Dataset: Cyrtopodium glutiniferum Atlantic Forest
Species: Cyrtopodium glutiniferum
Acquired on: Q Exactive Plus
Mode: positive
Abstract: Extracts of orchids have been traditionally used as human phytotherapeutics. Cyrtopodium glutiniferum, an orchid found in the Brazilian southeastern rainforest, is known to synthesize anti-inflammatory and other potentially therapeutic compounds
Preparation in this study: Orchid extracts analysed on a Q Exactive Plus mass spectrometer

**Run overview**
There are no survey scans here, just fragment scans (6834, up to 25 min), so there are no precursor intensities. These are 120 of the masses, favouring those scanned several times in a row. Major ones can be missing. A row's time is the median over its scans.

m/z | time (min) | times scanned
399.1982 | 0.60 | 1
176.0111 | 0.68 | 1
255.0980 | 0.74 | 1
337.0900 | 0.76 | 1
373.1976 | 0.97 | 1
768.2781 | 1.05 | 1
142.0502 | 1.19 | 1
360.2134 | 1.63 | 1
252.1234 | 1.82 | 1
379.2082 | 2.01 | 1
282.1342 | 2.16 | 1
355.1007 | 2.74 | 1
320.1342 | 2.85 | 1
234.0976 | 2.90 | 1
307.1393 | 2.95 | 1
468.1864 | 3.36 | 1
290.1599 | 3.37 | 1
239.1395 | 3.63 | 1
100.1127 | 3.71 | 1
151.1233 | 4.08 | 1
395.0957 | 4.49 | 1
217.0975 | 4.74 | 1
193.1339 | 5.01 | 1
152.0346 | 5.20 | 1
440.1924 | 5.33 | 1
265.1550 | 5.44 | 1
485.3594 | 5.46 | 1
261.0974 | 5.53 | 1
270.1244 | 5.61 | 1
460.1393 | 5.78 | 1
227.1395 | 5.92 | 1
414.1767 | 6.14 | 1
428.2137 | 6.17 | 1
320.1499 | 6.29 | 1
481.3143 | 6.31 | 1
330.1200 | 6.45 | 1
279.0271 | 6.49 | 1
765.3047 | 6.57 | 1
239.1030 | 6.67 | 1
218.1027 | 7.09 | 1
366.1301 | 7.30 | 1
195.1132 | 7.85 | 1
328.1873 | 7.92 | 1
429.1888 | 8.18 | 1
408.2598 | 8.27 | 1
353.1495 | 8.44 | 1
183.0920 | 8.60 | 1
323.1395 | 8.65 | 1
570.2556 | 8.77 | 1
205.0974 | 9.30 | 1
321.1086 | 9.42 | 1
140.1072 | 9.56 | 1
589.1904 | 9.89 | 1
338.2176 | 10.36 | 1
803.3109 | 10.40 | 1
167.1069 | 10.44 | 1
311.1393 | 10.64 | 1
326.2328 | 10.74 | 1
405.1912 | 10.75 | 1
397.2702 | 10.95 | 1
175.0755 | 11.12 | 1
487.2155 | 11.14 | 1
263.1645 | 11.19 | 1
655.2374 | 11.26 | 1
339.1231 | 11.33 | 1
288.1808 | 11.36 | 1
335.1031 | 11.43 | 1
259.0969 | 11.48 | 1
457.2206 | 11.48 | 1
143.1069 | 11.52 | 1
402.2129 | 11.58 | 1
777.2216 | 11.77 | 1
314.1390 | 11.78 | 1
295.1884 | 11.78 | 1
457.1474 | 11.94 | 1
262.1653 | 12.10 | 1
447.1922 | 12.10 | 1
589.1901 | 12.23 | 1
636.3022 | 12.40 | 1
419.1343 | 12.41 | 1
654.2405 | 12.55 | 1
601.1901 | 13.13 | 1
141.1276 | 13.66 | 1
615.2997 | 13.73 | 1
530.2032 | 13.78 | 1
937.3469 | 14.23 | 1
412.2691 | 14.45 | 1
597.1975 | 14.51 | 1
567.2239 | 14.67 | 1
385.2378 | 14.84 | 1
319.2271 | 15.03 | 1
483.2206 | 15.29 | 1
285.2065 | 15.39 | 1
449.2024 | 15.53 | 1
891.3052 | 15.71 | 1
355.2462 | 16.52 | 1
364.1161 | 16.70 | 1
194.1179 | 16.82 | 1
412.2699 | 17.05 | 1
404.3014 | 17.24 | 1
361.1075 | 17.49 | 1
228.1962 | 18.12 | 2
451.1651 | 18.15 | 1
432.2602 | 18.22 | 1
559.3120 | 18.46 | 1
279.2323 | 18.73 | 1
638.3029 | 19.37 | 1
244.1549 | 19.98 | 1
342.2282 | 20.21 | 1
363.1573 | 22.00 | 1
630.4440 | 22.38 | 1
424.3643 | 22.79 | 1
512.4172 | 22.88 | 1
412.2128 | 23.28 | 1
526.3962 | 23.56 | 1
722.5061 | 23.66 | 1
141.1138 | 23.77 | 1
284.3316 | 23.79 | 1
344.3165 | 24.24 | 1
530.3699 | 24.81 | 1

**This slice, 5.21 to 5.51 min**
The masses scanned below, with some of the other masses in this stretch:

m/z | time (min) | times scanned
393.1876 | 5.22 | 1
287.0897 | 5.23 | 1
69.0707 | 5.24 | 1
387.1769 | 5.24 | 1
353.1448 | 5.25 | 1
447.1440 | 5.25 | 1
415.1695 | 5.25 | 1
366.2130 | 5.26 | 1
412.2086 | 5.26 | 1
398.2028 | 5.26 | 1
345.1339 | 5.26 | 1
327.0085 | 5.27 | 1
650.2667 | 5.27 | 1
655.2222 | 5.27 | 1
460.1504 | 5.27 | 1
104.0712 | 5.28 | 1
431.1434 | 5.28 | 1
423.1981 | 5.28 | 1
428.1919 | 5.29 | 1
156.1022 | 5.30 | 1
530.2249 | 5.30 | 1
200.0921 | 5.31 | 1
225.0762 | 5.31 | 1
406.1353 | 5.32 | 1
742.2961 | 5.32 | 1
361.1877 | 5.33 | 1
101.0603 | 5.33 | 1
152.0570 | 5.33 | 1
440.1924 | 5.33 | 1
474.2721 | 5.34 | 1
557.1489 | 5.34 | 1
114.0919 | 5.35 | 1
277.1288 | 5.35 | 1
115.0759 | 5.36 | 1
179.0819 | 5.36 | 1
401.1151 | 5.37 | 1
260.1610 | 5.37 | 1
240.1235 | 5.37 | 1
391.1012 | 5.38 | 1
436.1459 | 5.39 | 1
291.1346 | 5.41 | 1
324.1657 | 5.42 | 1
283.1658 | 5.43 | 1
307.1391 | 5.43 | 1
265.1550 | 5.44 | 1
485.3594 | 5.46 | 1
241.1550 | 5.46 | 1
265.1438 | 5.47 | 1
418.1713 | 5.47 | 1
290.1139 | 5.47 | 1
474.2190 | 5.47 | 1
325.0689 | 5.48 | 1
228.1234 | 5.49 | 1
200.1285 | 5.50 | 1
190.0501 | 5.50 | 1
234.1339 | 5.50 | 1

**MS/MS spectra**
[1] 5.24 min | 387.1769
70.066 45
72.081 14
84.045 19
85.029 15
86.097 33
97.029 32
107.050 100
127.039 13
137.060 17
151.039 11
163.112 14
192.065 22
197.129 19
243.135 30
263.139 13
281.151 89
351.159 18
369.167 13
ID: Precursor ion composition C17H27N2O8+; no structure assigned.
Assigned peaks:
- 70.066 C4H8N+
- 72.081 C4H10N+
- 84.045 C4H6NO+
- 85.029 C4H5O2+
- 86.097 C5H12N+
- 97.029 C5H5O2+
- 107.050 C7H7O+
- 127.039 C6H7O3+
- 137.060 C8H9O2+
- 151.039 C8H7O3+
- 163.112 C11H15O+
- 197.129 C10H17N2O2+
- 243.135 C11H19N2O4+
- 281.151 C14H21N2O4+
- 369.167 C17H25N2O7+ (loss of H2O)

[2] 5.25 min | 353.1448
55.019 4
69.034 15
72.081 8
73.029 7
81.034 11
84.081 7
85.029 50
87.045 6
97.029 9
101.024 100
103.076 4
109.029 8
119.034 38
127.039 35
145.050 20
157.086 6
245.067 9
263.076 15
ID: Likely formula C14H24O10 ([M+H]+, ion C14H25O10+). Confidence 0.98. Likely class: Saccharolipids.
Assigned peaks:
- 69.034 C4H5O+
- 73.029 C3H5O2+
- 81.034 C5H5O+
- 85.029 C4H5O2+
- 87.045 C4H7O2+
- 97.029 C5H5O2+
- 101.024 C4H5O3+
- 109.029 C6H5O2+
- 119.034 C4H7O4+
- 127.039 C6H7O3+
- 145.050 C6H9O4+
- 157.086 C8H13O3+

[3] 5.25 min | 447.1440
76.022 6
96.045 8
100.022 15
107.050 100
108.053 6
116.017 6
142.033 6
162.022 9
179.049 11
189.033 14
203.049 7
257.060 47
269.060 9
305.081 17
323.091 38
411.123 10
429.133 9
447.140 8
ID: Likely formula C18H26N2O9S ([M+H]+, ion C18H27N2O9S+). Confidence 0.81.
Assigned peaks:
- 76.022 C2H6NS+
- 96.045 C5H6NO+
- 100.022 C4H6NS+
- 107.050 C7H7O+
- 116.017 C4H6NOS+
- 142.033 C6H8NOS+
- 162.022 C5H8NO3S+
- 179.049 C5H11N2O3S+
- 189.033 C6H9N2O3S+
- 203.049 C7H11N2O3S+
- 257.060 C10H13N2O4S+
- 269.060 C11H13N2O4S+
- 305.081 C11H17N2O6S+
- 323.091 C11H19N2O7S+
- 411.123 C18H23N2O7S+ (loss of 2 H2O)

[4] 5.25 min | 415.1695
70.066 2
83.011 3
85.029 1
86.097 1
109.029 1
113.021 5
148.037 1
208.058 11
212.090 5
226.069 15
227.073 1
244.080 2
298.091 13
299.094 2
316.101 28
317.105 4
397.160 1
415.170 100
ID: Likely formula C16H28N2O9 ([M+Na]+, ion C16H28N2NaO9+). Confidence 0.99.
Structure candidates for C16H28N2O9 [M+Na]+, most likely first:
- CC(=O)NC1C(O)OC(CO)C(O)C1OC(C)C(=O)NC(C(=O)O)C(C)C (in silico): 0.11
- CC(=O)NC(C=O)C(OC(C)C(=O)NC(C(=O)O)C(C)C)C(O)C(O)CO (in silico): 0.07
- other: 0.82
Assigned peaks:
- 70.066 C4H8N+
- 83.011 C2H4NaO2+
- 85.029 C4H5O2+
- 113.021 C3H6NaO3+
- 148.037 C6H7NNaO2+
- 208.058 C8H11NNaO4+
- 212.090 C8H15NNaO4+
- 226.069 C8H13NNaO5+
- 244.080 C8H15NNaO6+
- 298.091 C11H17NNaO7+
- 316.101 C11H19NNaO8+ (loss of C5H9NO)
- 415.170 C16H28N2NaO9+ (precursor)

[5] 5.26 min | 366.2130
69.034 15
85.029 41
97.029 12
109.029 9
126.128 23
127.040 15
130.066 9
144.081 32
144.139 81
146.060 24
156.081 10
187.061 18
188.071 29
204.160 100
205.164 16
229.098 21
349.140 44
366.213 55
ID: Best ion formula, uncertain: C16H32NO8+. Another ion of the same compound would help confirm this. Confidence 0.51.
Assigned peaks:
- 69.034 C4H5O+
- 85.029 C4H5O2+
- 97.029 C5H5O2+
- 109.029 C6H5O2+
- 126.128 C8H16N+
- 127.040 C6H7O3+
- 130.066 C9H8N+
- 144.081 C10H10N+
- 144.139 C8H18NO+
- 146.060 C9H8NO+
- 156.081 C11H10N+
- 187.061 C8H11O5+
- 188.071 C11H10NO2+
- 204.160 C10H22NO3+
- 366.213 C16H32NO8+ (precursor)

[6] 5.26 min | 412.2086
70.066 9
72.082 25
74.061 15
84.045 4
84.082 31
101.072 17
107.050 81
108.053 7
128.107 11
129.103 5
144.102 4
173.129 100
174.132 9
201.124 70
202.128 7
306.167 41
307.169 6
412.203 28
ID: Ranked ion formulas (unconfirmed): C19H30N3O7+ 0.57. The first would be C19H29N3O7 as [M+H]+. Under C19H30N3O7+: assigned ions: 306.167 C12H24N3O6+, 201.124 C9H17N2O3+, 173.129 C8H17N2O2+, 144.102 C7H14NO2+, 129.103 C6H13N2O+, 128.107 C7H14NO+, 107.050 C7H7O+, 101.072 C4H9N2O+, 84.082 C5H10N+, 74.061 C3H8NO+, 72.082 C4H10N+, 70.066 C4H8N+. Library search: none.

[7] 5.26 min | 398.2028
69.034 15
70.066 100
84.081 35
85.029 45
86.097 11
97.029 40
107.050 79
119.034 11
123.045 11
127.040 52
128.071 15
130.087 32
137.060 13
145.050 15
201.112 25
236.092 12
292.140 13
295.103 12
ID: Fragments with one fitting formula: 145.050 C6H9O4+, 137.060 C8H9O2+, 130.087 C6H12NO2+, 128.071 C6H10NO2+, 127.040 C6H7O3+, 123.045 C7H7O2+, 119.034 C4H7O4+, 107.050 C7H7O+, 97.029 C5H5O2+, 86.097 C5H12N+, 85.029 C4H5O2+, 84.081 C5H10N+, 70.066 C4H8N+. Formula: undetermined. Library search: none.

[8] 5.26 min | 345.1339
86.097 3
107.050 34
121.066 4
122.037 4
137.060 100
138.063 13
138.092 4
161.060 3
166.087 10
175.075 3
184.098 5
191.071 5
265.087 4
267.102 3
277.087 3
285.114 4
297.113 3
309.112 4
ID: Likely formula C19H20O6 ([M+H]+, ion C19H21O6+). Confidence 0.95.
Assigned peaks:
- 107.050 C7H7O+
- 137.060 C8H9O2+
- 191.071 C11H11O3+

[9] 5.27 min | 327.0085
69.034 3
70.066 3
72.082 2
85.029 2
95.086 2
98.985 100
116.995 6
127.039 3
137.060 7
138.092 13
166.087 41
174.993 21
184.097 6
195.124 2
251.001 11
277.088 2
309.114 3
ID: Likely formula C9H18Cl3O4P ([M+H]+, ion C9H19Cl3O4P+).

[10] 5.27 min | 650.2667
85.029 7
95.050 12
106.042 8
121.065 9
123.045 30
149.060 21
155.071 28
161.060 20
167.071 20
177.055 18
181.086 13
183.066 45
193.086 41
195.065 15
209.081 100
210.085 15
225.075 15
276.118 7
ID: Likely formula C28H40O16 ([M+NH4]+, ion C28H44NO16+). Confidence 0.99.
Assigned peaks:
- 85.029 C4H5O2+
- 95.050 C6H7O+
- 121.065 C8H9O+
- 123.045 C7H7O2+
- 149.060 C9H9O2+
- 155.071 C8H11O3+
- 161.060 C10H9O2+
- 167.071 C9H11O3+
- 177.055 C10H9O3+
- 181.086 C10H13O3+
- 183.066 C9H11O4+
- 193.086 C11H13O3+
- 195.065 C10H11O4+
- 209.081 C11H13O4+

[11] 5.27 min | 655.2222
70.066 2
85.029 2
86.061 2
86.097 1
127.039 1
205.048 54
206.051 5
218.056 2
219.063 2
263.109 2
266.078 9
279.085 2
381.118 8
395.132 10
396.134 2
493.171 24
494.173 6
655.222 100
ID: Elutes with scan 10, and together they fit one molecule, C28H40O16, as [M+NH4]+ there and [M+Na]+ here. So this ion is probably C28H40NaO16+.
Assigned peaks:
- 85.029 C4H5O2+
- 205.048 C9H10NaO4+
- 266.078 C11H15NaO6+•
- 381.118 C16H22NaO9+
- 493.171 C22H30NaO11+
- 655.222 C28H40NaO16+ (precursor)

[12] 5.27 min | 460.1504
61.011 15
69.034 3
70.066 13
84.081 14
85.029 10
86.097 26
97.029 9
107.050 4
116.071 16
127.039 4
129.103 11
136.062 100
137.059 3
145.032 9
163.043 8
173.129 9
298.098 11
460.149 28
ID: Neutral losses: C6H10O5 to 298.098. Fragments with one fitting formula: 173.129 C8H17N2O2+, 136.062 C5H6N5+, 129.103 C6H13N2O+, 116.071 C5H10NO2+, 97.029 C5H5O2+, 86.097 C5H12N+, 85.029 C4H5O2+, 84.081 C5H10N+. Ranked ion formulas (unconfirmed): C17H26N5O8S+ 0.13. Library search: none.

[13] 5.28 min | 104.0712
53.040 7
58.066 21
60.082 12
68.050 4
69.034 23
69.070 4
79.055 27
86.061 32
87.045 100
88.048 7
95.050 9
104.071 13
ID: Likely formula C4H9NO2 ([M+H]+, ion C4H10NO2+). Confidence 0.99.
Structure candidates for C4H9NO2 [M+H]+, most likely first:
- gamma-Aminobutyric acid, NCCCC(=O)O: 0.13
- other: 0.87
Assigned peaks:
- 58.066 C3H8N+ (loss of CH2O2)
- 60.082 C3H10N+ (loss of CO2)
- 69.034 C4H5O+ (loss of H2O + NH3)
- 86.061 C4H8NO+ (loss of H2O)
- 87.045 C4H7O2+ (loss of NH3)
- 104.071 C4H10NO2+ (precursor)

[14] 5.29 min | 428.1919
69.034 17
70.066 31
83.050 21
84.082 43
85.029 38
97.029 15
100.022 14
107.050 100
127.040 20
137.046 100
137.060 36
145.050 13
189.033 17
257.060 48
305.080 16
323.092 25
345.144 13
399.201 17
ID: Fragments with one fitting formula: 137.046 C5H5N4O+, 127.040 C6H7O3+, 107.050 C7H7O+, 97.029 C5H5O2+, 85.029 C4H5O2+, 84.082 C5H10N+, 83.050 C5H7O+, 69.034 C4H5O+. Formula: undetermined. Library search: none.

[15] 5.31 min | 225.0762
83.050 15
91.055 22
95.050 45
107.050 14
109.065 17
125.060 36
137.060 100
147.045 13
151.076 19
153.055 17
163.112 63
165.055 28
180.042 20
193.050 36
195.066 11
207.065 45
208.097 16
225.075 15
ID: Likely formula C11H12O5 ([M+H]+, ion C11H13O5+). Confidence 0.88.
Assigned peaks:
- 83.050 C5H7O+
- 91.055 C7H7+
- 95.050 C6H7O+
- 107.050 C7H7O+
- 109.065 C7H9O+
- 125.060 C7H9O2+
- 137.060 C8H9O2+ (loss of C3H4O3)
- 147.045 C9H7O2+ (loss of C2H6O3)
- 151.076 C9H11O2+ (loss of C2H2O3)
- 153.055 C8H9O3+ (loss of C3H4O2)
- 165.055 C9H9O3+ (loss of C2H4O2)
- 180.042 C9H8O4+•
- 193.050 C10H9O4+ (loss of CH4O)
- 195.066 C10H11O4+ (loss of CH2O)
- 207.065 C11H11O4+ (loss of H2O)
- 225.075 C11H13O5+ (precursor)

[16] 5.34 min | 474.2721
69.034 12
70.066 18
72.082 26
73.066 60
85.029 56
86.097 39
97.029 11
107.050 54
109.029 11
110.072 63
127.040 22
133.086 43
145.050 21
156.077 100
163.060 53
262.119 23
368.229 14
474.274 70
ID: Fragments with one fitting formula: 156.077 C6H10N3O2+, 133.086 C6H13O3+, 127.040 C6H7O3+, 110.072 C5H8N3+, 109.029 C6H5O2+, 107.050 C7H7O+, 97.029 C5H5O2+, 86.097 C5H12N+, 85.029 C4H5O2+, 72.082 C4H10N+, 69.034 C4H5O+. Formula: undetermined. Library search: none.

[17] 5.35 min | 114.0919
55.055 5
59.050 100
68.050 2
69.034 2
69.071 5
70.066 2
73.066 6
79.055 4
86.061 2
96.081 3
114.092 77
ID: Ion formula C6H12NO+; adduct and structure open. Confidence 1.00.
Assigned peaks:
- 55.055 C4H7+ (loss of C2H5NO)
- 59.050 C3H7O+ (loss of C3H5N)
- 69.071 C5H9+ (loss of CH3NO)
- 73.066 C4H9O+ (loss of C2H3N)
- 114.092 C6H12NO+ (precursor)

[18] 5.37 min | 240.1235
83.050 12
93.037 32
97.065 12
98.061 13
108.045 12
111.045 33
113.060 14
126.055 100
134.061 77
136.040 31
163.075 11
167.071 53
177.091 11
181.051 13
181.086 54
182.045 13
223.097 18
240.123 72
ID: Likely formula C12H17NO4 ([M+H]+, ion C12H18NO4+). Confidence 0.77.
Assigned peaks:
- 83.050 C5H7O+
- 97.065 C6H9O+
- 98.061 C5H8NO+
- 108.045 C6H6NO+
- 111.045 C6H7O2+
- 113.060 C6H9O2+
- 126.055 C6H8NO2+
- 134.061 C8H8NO+
- 136.040 C7H6NO2+
- 163.075 C10H11O2+ (loss of C2H7NO2)
- 167.071 C9H11O3+ (loss of C3H7NO)
- 181.051 C9H9O4+ (loss of C3H9N)
- 181.086 C10H13O3+ (loss of C2H5NO)
- 182.045 C8H8NO4+ (loss of C4H10)
- 223.097 C12H15O4+ (loss of NH3)
- 240.123 C12H18NO4+ (precursor)

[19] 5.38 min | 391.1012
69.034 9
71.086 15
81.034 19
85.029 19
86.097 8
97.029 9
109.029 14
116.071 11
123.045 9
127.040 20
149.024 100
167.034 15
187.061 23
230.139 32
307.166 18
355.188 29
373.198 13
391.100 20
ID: Fragments with one fitting formula: 127.040 C6H7O3+, 123.045 C7H7O2+, 116.071 C5H10NO2+, 109.029 C6H5O2+, 97.029 C5H5O2+, 86.097 C5H12N+, 85.029 C4H5O2+, 81.034 C5H5O+. Formula: undetermined. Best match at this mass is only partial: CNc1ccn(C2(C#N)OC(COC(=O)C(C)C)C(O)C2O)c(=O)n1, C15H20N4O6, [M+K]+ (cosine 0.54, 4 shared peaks).

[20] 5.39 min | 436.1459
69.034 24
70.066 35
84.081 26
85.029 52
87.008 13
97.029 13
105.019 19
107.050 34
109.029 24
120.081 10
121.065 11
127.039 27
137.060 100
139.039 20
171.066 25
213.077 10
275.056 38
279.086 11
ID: Fragments with one fitting formula: 139.039 C7H7O3+, 127.039 C6H7O3+, 121.065 C8H9O+, 120.081 C8H10N+, 109.029 C6H5O2+, 107.050 C7H7O+, 105.019 C3H5O4+, 97.029 C5H5O2+, 87.008 C3H3O3+, 85.029 C4H5O2+, 84.081 C5H10N+, 70.066 C4H8N+, 69.034 C4H5O+. Formula: undetermined. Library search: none.

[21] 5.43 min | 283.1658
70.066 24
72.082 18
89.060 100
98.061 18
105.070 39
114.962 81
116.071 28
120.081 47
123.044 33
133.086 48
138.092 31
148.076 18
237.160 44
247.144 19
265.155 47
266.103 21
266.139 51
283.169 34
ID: Likely formula C14H22N2O4 ([M+H]+, ion C14H23N2O4+). Confidence 0.77.
Assigned peaks:
- 70.066 C4H8N+
- 72.082 C4H10N+
- 98.061 C5H8NO+
- 105.070 C8H9+
- 116.071 C5H10NO2+
- 120.081 C8H10N+
- 123.044 C7H7O2+
- 138.092 C8H12NO+
- 148.076 C9H10NO+
- 237.160 C13H21N2O2+ (loss of CH2O2)
- 247.144 C14H19N2O2+ (loss of 2 H2O)
- 265.155 C14H21N2O3+ (loss of H2O)
- 266.139 C14H20NO4+ (loss of NH3)
- 283.169 C14H23N2O4+ (precursor)

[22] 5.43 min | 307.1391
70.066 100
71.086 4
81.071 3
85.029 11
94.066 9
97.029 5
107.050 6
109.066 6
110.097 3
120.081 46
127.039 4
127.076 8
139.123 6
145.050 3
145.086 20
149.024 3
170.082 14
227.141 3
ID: Neutral losses: C6H10O5 to 145.086. Fragments with one fitting formula: 170.082 C8H12NO3+, 145.086 C7H13O3+, 139.123 C8H15N2+, 127.076 C7H11O2+, 120.081 C8H10N+, 109.066 C7H9O+, 107.050 C7H7O+, 94.066 C6H8N+, 85.029 C4H5O2+, 70.066 C4H8N+. Formula: undetermined. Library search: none.

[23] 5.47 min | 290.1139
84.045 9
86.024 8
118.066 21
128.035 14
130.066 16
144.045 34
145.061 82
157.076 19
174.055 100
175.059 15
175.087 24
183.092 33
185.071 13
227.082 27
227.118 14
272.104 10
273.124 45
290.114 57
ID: Likely formula C14H15N3O4 ([M+H]+, ion C14H16N3O4+). Confidence 0.96. Likely class: Carboxylic acids and derivatives.
Assigned peaks:
- 84.045 C4H6NO+
- 86.024 C3H4NO2+
- 118.066 C8H8N+
- 128.035 C5H6NO3+
- 130.066 C9H8N+
- 144.045 C9H6NO+
- 145.061 C5H9N2O3+
- 157.076 C10H9N2+
- 174.055 C10H8NO2+
- 175.087 C10H11N2O+
- 183.092 C12H11N2+
- 185.071 C11H9N2O+
- 227.082 C13H11N2O2+ (loss of CH5NO2)
- 272.104 C14H14N3O3+ (loss of H2O)
- 290.114 C14H16N3O4+ (precursor)

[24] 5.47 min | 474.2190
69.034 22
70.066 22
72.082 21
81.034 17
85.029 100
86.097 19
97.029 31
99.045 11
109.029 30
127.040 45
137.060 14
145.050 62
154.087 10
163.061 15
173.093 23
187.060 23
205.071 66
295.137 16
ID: Ion formula C18H36NO13+; adduct and structure open. Confidence 0.99.
Assigned peaks:
- 69.034 C4H5O+
- 81.034 C5H5O+
- 85.029 C4H5O2+
- 97.029 C5H5O2+
- 99.045 C5H7O2+
- 109.029 C6H5O2+
- 127.040 C6H7O3+
- 137.060 C8H9O2+
- 145.050 C6H9O4+
- 154.087 C8H12NO2+
- 163.061 C6H11O5+
- 187.060 C8H11O5+
- 205.071 C8H13O6+

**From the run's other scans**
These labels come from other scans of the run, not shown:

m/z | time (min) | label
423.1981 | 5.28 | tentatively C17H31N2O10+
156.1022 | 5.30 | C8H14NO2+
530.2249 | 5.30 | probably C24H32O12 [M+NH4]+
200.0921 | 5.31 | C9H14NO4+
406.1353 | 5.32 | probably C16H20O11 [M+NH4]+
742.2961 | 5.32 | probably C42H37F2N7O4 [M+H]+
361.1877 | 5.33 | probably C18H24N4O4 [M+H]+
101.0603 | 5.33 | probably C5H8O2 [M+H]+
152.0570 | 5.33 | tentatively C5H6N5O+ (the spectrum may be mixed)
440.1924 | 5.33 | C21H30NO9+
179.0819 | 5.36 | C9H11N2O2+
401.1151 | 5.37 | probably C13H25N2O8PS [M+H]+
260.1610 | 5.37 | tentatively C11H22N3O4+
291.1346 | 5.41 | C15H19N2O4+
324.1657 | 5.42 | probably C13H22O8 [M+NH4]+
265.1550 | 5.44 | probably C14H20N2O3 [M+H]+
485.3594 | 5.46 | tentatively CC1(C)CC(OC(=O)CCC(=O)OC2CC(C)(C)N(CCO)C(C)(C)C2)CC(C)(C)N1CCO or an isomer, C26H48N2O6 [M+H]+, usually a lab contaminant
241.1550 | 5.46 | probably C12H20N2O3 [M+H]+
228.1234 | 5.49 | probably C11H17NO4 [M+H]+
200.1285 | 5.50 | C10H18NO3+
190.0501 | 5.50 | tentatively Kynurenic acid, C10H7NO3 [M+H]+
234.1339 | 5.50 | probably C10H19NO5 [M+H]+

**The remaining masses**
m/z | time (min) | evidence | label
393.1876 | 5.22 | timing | probably [M+H]+ of the molecule that gives 415.1695 (C16H28N2O9)
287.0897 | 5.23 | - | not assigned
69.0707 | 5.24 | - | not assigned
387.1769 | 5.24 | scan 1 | C17H27N2O8+
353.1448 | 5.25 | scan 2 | probably C14H24O10 [M+H]+
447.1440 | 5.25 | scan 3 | probably C18H26N2O9S [M+H]+
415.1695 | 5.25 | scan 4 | probably C16H28N2O9 [M+Na]+
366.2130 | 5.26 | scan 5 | tentatively C16H32NO8+
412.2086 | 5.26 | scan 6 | not assigned
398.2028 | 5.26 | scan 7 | not assigned
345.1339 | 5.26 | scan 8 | probably C19H20O6 [M+H]+
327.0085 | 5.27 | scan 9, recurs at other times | probably C9H18Cl3O4P [M+H]+ (perhaps background, or a peak's tail)
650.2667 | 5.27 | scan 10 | probably C28H40O16 [M+NH4]+
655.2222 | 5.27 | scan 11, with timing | probably [M+Na]+ of the molecule that gives 650.2667 (C28H40O16)
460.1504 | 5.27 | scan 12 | not assigned
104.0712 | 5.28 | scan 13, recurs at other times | probably C4H9NO2 [M+H]+ (perhaps background, or a peak's tail)
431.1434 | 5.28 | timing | probably [M+K]+ of the molecule that gives 415.1695 (C16H28N2O9)
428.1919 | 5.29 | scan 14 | not assigned
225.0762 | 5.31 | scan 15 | probably C11H12O5 [M+H]+
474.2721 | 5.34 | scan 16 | not assigned
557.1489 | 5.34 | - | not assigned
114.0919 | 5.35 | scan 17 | C6H12NO+
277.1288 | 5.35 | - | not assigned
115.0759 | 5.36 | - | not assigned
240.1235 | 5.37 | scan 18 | probably C12H17NO4 [M+H]+
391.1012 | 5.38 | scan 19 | not assigned
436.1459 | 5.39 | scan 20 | not assigned
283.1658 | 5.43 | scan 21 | probably C14H22N2O4 [M+H]+
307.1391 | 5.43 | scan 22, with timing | probably [M+H]+ of the molecule that gives 324.1657 (C13H22O8)
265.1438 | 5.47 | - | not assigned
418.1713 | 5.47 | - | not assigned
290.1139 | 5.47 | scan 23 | probably C14H15N3O4 [M+H]+
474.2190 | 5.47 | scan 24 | C18H36NO13+
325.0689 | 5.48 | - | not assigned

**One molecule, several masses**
- At 5.25 min, 3 masses probably come from one molecule, C16H28N2O9: 415.1695 [M+Na]+, 393.1876 [M+H]+ and 431.1434 [M+K]+.
- At 5.27 min, 2 masses probably come from one molecule, C28H40O16: 650.2667 [M+NH4]+ and 655.2222 [M+Na]+.
- At 5.42 min, 2 masses probably come from one molecule, C13H22O8: 324.1657 [M+NH4]+ and 307.1391 [M+H]+.